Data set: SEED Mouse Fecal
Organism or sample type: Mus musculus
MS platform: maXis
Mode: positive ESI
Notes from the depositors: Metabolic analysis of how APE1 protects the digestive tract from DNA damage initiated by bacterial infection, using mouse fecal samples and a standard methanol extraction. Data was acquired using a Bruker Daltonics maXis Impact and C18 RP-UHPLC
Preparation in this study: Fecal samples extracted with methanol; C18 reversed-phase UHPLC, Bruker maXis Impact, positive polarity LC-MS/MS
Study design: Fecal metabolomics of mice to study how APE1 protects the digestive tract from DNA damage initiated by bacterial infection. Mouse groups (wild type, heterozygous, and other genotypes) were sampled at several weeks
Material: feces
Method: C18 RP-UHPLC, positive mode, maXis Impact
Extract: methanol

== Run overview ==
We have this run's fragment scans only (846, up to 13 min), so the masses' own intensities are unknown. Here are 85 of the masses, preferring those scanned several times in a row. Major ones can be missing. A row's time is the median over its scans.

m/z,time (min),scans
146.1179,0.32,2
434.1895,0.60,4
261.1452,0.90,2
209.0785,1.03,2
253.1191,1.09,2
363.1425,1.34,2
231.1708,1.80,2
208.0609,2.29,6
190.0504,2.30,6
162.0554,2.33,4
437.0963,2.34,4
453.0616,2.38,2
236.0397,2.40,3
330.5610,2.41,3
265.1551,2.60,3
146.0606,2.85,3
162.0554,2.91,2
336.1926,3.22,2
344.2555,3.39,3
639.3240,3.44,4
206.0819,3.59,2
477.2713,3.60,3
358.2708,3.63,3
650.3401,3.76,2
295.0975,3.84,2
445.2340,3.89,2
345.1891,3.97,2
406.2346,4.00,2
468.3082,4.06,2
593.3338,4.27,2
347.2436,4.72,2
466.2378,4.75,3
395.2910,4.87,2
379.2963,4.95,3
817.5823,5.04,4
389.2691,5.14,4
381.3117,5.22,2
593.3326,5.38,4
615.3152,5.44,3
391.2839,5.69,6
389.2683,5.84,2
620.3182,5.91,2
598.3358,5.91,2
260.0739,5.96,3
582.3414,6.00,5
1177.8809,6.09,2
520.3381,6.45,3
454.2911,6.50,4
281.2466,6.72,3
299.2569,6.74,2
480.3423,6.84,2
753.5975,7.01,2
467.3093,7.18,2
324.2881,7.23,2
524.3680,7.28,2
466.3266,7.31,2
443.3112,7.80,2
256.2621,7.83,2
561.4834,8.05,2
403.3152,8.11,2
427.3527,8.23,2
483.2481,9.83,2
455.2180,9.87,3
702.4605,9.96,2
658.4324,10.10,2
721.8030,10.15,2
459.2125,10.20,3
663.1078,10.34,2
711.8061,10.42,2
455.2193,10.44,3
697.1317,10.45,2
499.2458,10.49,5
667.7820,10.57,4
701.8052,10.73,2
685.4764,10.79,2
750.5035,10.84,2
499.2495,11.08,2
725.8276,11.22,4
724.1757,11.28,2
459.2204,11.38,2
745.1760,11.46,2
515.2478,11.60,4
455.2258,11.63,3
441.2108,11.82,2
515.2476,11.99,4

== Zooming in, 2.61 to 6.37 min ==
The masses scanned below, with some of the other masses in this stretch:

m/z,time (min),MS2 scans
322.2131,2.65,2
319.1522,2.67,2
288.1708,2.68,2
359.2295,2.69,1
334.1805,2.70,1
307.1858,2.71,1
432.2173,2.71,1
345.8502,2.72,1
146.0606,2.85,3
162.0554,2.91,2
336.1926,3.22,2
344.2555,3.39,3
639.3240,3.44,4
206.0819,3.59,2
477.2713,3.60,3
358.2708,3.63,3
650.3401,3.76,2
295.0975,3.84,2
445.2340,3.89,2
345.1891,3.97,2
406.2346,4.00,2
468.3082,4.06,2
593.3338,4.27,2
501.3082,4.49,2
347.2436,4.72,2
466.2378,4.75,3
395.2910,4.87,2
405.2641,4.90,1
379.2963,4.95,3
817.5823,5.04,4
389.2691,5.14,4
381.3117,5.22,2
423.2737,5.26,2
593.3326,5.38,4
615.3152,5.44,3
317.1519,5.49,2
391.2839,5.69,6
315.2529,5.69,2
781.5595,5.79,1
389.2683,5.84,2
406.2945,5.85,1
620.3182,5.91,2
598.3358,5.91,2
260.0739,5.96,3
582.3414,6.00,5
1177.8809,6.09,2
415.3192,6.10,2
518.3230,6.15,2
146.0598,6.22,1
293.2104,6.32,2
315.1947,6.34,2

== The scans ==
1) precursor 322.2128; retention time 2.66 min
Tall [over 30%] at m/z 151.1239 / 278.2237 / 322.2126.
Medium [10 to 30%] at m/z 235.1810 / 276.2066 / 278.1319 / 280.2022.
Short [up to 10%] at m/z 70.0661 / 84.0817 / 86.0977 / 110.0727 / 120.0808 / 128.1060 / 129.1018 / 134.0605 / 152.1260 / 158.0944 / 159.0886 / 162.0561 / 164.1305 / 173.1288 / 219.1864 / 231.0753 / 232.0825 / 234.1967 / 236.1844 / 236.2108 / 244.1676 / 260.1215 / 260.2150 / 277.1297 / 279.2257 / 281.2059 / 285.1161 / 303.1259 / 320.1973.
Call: The ion is C17H28N3O3+. A better scan would help confirm this. (p = 0.91)

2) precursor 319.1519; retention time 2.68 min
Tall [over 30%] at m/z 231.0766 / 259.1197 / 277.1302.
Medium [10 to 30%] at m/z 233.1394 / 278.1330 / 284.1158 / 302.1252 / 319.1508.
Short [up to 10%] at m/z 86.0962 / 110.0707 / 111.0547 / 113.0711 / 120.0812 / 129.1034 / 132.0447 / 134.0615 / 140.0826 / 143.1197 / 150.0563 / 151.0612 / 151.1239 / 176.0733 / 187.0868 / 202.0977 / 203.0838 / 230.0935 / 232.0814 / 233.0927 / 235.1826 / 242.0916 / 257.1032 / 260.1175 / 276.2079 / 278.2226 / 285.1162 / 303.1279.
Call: Tentative composition C14H19N6O3+. A better scan would help confirm this. (p = 0.74)

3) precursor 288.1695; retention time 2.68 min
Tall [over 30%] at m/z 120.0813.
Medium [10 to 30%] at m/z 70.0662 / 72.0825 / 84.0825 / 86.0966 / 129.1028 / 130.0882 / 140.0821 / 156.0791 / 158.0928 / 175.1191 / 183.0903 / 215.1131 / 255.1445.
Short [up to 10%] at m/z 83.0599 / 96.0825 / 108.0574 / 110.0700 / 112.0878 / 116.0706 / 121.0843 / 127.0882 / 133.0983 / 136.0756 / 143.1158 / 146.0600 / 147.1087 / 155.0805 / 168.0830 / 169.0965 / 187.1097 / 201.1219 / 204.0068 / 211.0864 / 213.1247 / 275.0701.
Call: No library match. Candidate ion formulas, none certain: C16H22N3O2+, score 0.36. By mass alone: 130.0882 C6H12NO2+, 86.0966 C5H12N+, 84.0825 C5H10N+, 72.0825 C4H10N+, 70.0662 C4H8N+.

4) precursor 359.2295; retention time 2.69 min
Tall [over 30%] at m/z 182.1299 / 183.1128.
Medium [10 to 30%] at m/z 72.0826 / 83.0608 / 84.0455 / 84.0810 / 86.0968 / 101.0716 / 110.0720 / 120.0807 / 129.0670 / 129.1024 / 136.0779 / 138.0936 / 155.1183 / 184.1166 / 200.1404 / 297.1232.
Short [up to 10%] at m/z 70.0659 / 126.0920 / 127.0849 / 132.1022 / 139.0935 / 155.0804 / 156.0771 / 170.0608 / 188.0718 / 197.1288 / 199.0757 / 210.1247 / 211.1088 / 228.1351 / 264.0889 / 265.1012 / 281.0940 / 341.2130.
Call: [M+H]+ of C16H30N4O5; a weak lead is Gln-Val-Leu, CC(C)CC(NC(=O)C(NC(=O)C(N)CCC(N)=O)C(C)C)C(=O)O or something close to it. (p = 0.51).
Ranked candidates for C16H30N4O5 [M+H]+:
  Gln-Val-Leu, CC(C)CC(NC(=O)C(NC(=O)C(N)CCC(N)=O)C(C)C)C(=O)O: 0.37
  Gln-Val-Ile, CCC(C)C(NC(=O)C(NC(=O)C(N)CCC(N)=O)C(C)C)C(=O)O: 0.11
  something else: 0.52

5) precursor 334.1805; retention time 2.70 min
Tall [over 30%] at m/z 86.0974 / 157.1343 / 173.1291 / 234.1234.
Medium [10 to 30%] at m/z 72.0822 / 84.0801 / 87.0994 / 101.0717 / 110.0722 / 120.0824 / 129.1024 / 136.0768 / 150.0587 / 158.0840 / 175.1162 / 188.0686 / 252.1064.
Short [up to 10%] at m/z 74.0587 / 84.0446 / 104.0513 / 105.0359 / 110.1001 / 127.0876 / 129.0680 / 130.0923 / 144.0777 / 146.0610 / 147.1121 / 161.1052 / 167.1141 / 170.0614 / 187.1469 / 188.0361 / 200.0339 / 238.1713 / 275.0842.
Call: C14H28N3O4S+; most likely C14H27N3O4S as [M+H]+. No structure assigned. A better scan would help confirm this. (p = 0.90).
Ranked candidates for C14H27N3O4S [M+H]+:
  Ala-Ile-Met, CCC(C)C(NC(=O)C(C)N)C(=O)NC(CCSC)C(=O)O: 0.26
  Ala-Leu-Met, CSCCC(NC(=O)C(CC(C)C)NC(=O)C(C)N)C(=O)O: 0.07
  something else: 0.67

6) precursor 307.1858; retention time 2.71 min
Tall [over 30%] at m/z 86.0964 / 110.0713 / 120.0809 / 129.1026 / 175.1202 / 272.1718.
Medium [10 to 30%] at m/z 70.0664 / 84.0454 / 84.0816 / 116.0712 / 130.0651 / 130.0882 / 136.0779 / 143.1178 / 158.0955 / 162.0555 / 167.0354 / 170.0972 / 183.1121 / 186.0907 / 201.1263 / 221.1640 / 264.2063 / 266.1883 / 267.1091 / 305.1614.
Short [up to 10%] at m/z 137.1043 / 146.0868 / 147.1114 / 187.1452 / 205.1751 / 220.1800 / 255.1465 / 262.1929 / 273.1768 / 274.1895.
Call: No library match. Candidate ion formulas, none certain: C13H27N2O6+, score 0.14. By mass alone: 130.0882 C6H12NO2+, 116.0712 C5H10NO2+, 86.0964 C5H12N+, 84.0816 C5H10N+, 84.0454 C4H6NO+.

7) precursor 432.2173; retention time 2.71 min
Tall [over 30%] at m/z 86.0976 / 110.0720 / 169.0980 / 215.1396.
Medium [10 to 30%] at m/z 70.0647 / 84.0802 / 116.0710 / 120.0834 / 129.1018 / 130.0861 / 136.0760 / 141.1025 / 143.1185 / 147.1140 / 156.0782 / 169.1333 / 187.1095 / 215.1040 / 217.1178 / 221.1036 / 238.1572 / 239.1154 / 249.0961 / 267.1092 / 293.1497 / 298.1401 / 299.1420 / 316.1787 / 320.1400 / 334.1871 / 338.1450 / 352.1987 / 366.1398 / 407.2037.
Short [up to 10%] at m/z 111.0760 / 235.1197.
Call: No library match. No formula scored well. By mass alone: 116.0710 C5H10NO2+, 86.0976 C5H12N+, 84.0802 C5H10N+, 70.0647 C4H8N+.

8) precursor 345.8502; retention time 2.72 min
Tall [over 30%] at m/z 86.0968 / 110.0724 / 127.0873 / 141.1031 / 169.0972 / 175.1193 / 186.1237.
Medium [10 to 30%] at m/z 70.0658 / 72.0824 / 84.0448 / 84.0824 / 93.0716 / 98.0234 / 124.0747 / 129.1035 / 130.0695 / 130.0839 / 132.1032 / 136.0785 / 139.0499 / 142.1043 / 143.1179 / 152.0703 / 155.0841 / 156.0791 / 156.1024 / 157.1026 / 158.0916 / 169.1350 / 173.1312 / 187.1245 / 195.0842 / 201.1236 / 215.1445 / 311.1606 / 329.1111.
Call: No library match. No formula scored well. By mass alone: 93.0716 C7H9+, 86.0968 C5H12N+, 84.0824 C5H10N+, 72.0824 C4H10N+, 70.0658 C4H8N+.

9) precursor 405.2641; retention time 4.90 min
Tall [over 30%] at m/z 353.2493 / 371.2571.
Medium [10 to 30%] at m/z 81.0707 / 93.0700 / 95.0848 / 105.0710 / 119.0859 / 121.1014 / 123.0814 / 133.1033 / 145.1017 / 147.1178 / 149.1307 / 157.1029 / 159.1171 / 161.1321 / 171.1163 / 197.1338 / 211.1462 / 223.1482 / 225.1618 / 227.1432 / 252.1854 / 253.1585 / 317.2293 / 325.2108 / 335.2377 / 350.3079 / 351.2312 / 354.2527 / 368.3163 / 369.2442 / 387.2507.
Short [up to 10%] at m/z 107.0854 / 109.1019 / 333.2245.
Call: Peaks explained: 227.1432 C16H19O+, 159.1171 C12H15+. Level 3: related to the [M+H-2H2O]+ ion of 3alpha,6beta,7beta,12alpha-Tetrahydroxy-5beta-cholan-24-oic Acid, CC(CCC(=O)O)C1CCC2C3C(O)C(O)C4CC(O)CCC4(C)C3CC(O)C12C, with +O (+15.9949 Da). That gives C24H37O5+. The scaffold is a hypothesis.

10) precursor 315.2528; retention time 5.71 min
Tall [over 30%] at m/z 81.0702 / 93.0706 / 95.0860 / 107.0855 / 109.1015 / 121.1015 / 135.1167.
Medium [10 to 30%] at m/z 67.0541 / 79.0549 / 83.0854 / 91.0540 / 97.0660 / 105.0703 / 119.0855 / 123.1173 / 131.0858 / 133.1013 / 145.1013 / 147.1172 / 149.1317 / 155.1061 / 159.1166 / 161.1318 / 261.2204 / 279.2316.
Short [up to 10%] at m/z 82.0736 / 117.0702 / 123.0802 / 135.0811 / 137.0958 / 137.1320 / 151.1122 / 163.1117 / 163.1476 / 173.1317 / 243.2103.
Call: Assigned product ions: 135.1167 C10H15+, 121.1015 C9H13+, 109.1015 C8H13+, 95.0860 C7H11+, 93.0706 C7H9+, 81.0702 C6H9+. C18H35O4+; most likely C18H34O4 as [M+H]+. No structure assigned. (p = 0.87).
Ranked candidates for C18H34O4 [M+H]+:
  18-hydroxy-(9,10)-epoxy-octadecanoate, O=C(O)CCCCCCCC1OC1CCCCCCCCO: 0.11
  something else: 0.89

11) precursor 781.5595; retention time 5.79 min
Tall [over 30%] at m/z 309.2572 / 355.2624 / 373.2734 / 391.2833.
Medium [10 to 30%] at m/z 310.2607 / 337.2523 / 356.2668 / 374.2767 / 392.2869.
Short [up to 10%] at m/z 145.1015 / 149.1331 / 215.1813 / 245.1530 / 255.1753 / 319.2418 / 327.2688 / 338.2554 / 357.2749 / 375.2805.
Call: The ion is C48H77O8+. (p = 1.00) Class: Steroids and steroid derivatives.

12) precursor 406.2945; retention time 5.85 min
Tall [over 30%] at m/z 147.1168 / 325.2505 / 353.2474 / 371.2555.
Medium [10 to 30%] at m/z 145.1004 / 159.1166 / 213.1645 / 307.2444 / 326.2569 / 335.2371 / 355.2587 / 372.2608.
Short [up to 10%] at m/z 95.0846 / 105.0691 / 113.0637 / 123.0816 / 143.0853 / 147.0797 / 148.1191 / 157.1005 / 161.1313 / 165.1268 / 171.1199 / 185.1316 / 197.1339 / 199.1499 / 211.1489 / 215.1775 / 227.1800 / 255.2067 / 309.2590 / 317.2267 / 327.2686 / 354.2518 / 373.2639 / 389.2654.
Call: C24H40NO4+; most likely C24H36O4 as [M+NH4]+. No structure assigned. (p = 0.95). Class: Steroids and steroid derivatives.
Ranked candidates for C24H36O4 [M+NH4]+:
  3,12-Diketocholanic acid, CC(CCC(=O)O)C1CCC2C3CCC4CC(=O)CCC4(C)C3CC(=O)C12C: 0.45
  3,7-Diketocholanic acid, CC(CCC(=O)O)C1CCC2C3C(=O)CC4CC(=O)CCC4(C)C3CCC12C: 0.07
  something else: 0.48

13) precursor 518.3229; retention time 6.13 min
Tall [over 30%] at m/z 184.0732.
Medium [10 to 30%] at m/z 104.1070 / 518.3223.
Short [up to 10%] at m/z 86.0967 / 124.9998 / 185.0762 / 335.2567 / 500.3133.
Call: LPC 18:3, C26H48NO7P, [M+H]+; lysophosphatidylcholine by its class-specific fragments.

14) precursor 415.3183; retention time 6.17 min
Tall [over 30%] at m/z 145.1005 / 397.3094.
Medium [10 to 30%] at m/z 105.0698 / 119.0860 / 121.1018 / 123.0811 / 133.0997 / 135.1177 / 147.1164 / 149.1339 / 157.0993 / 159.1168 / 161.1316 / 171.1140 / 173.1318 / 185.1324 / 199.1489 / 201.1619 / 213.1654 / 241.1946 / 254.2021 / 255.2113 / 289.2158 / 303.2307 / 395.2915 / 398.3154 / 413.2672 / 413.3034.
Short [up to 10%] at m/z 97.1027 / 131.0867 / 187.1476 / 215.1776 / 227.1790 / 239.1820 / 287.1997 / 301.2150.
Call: [M+H-2H2O]+, C27H46O5, CC(CCCC(C)C1CCC2C3C(O)CC4CC(O)CCC4(C)C3CC(O)C12C)C(=O)O, trihydroxycholestanoic acid [level 2]. Belongs to Steroids and steroid derivatives.

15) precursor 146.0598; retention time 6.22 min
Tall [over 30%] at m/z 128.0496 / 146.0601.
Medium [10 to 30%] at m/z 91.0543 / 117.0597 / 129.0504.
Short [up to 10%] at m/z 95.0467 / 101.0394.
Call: The ion is C9H8NO+. (p = 1.00) Class: Isoquinolines and derivatives.

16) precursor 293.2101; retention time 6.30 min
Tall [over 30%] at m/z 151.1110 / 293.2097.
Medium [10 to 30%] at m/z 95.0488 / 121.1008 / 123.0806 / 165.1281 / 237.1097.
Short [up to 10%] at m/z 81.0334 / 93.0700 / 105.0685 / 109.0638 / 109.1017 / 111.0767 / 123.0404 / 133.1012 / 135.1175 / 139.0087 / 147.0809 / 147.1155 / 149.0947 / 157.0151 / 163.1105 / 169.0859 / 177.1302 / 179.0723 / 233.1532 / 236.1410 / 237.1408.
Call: The ion is C18H29O3+. (p = 0.95)

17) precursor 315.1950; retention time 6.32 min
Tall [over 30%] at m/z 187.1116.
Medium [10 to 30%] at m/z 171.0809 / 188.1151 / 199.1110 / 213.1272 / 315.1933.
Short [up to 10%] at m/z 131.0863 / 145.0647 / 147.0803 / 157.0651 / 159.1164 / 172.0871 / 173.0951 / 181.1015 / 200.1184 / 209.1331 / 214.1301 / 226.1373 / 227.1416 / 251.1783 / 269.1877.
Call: Fragment formulas: 213.1272 C15H17O+, 199.1110 C14H15O+, 187.1116 C13H15O+, 171.0809 C12H11O+. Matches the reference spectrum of 1,4a-dimethyl-9-oxo-7-propan-2-yl-3,4,10,10a-tetrahydro-2H-phenanthrene-1-carboxylic acid. Formula C20H26O3, ion [M+H]+, structure CC(C)c1ccc2c(c1)C(=O)CC1C(C)(C(=O)O)CCCC21C. Compound class: Prenol lipids.

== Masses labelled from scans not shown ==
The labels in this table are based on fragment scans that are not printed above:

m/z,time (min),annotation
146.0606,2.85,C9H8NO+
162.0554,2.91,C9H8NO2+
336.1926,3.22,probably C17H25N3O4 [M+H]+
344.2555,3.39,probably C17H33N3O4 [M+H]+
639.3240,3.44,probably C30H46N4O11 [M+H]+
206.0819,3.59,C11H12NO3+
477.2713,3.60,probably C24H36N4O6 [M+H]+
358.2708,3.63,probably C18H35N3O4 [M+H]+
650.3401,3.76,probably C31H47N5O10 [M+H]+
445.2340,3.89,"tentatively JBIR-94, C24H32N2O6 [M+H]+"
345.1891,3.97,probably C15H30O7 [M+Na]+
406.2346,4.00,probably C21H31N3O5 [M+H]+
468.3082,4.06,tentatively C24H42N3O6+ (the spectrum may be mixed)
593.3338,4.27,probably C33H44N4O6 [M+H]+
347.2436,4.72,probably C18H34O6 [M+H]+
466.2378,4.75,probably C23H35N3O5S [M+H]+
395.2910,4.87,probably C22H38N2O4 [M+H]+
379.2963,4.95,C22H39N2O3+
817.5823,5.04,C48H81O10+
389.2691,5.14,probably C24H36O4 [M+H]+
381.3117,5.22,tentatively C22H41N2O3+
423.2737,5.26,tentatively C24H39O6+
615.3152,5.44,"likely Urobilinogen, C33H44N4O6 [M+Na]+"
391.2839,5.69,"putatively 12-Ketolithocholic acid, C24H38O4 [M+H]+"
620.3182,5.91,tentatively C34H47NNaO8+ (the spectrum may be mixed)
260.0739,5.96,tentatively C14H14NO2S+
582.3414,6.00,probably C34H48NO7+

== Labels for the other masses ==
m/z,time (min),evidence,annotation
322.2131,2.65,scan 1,probably C17H28N3O3+
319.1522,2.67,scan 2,tentatively C14H19N6O3+
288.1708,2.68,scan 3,unknown
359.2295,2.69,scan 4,"tentatively Gln-Val-Leu or an isomer, C16H30N4O5 [M+H]+"
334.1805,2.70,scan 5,probably C14H27N3O4S [M+H]+
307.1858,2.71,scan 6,unknown
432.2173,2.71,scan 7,unknown
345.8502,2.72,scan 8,unknown
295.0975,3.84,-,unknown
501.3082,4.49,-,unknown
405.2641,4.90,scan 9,C24H37O5+
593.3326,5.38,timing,probably [M+H]+ of the molecule that gives 615.3152 (likely Urobilinogen)
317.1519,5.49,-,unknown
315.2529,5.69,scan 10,probably C18H34O4 [M+H]+
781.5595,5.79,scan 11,C48H77O8+
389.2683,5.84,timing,probably [M+H]+ of the molecule that gives 406.2945 (C24H36O4)
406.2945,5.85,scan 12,probably C24H36O4 [M+NH4]+
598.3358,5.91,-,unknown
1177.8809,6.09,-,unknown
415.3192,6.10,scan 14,"putatively trihydroxycholestanoic acid, C27H46O5 [M+H-2H2O]+"
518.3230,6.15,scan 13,"LPC 18:3, C26H48NO7P [M+H]+"
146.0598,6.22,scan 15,C9H8NO+
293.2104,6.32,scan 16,C18H29O3+
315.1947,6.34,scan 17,"putatively 1,4a-dimethyl-9-oxo-7-propan-2-yl-3,4,10,10a-tetrahydro-2H-phenanthrene-1-carboxylic acid, C20H26O3 [M+H]+"

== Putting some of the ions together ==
- At 5.44 min, 2 masses probably come from one molecule, likely Urobilinogen (C33H44N4O6): 615.3152 [M+Na]+ and 593.3326 [M+H]+.
- At 5.85 min, 2 masses probably come from one molecule, C24H36O4: 406.2945 [M+NH4]+ and 389.2683 [M+H]+.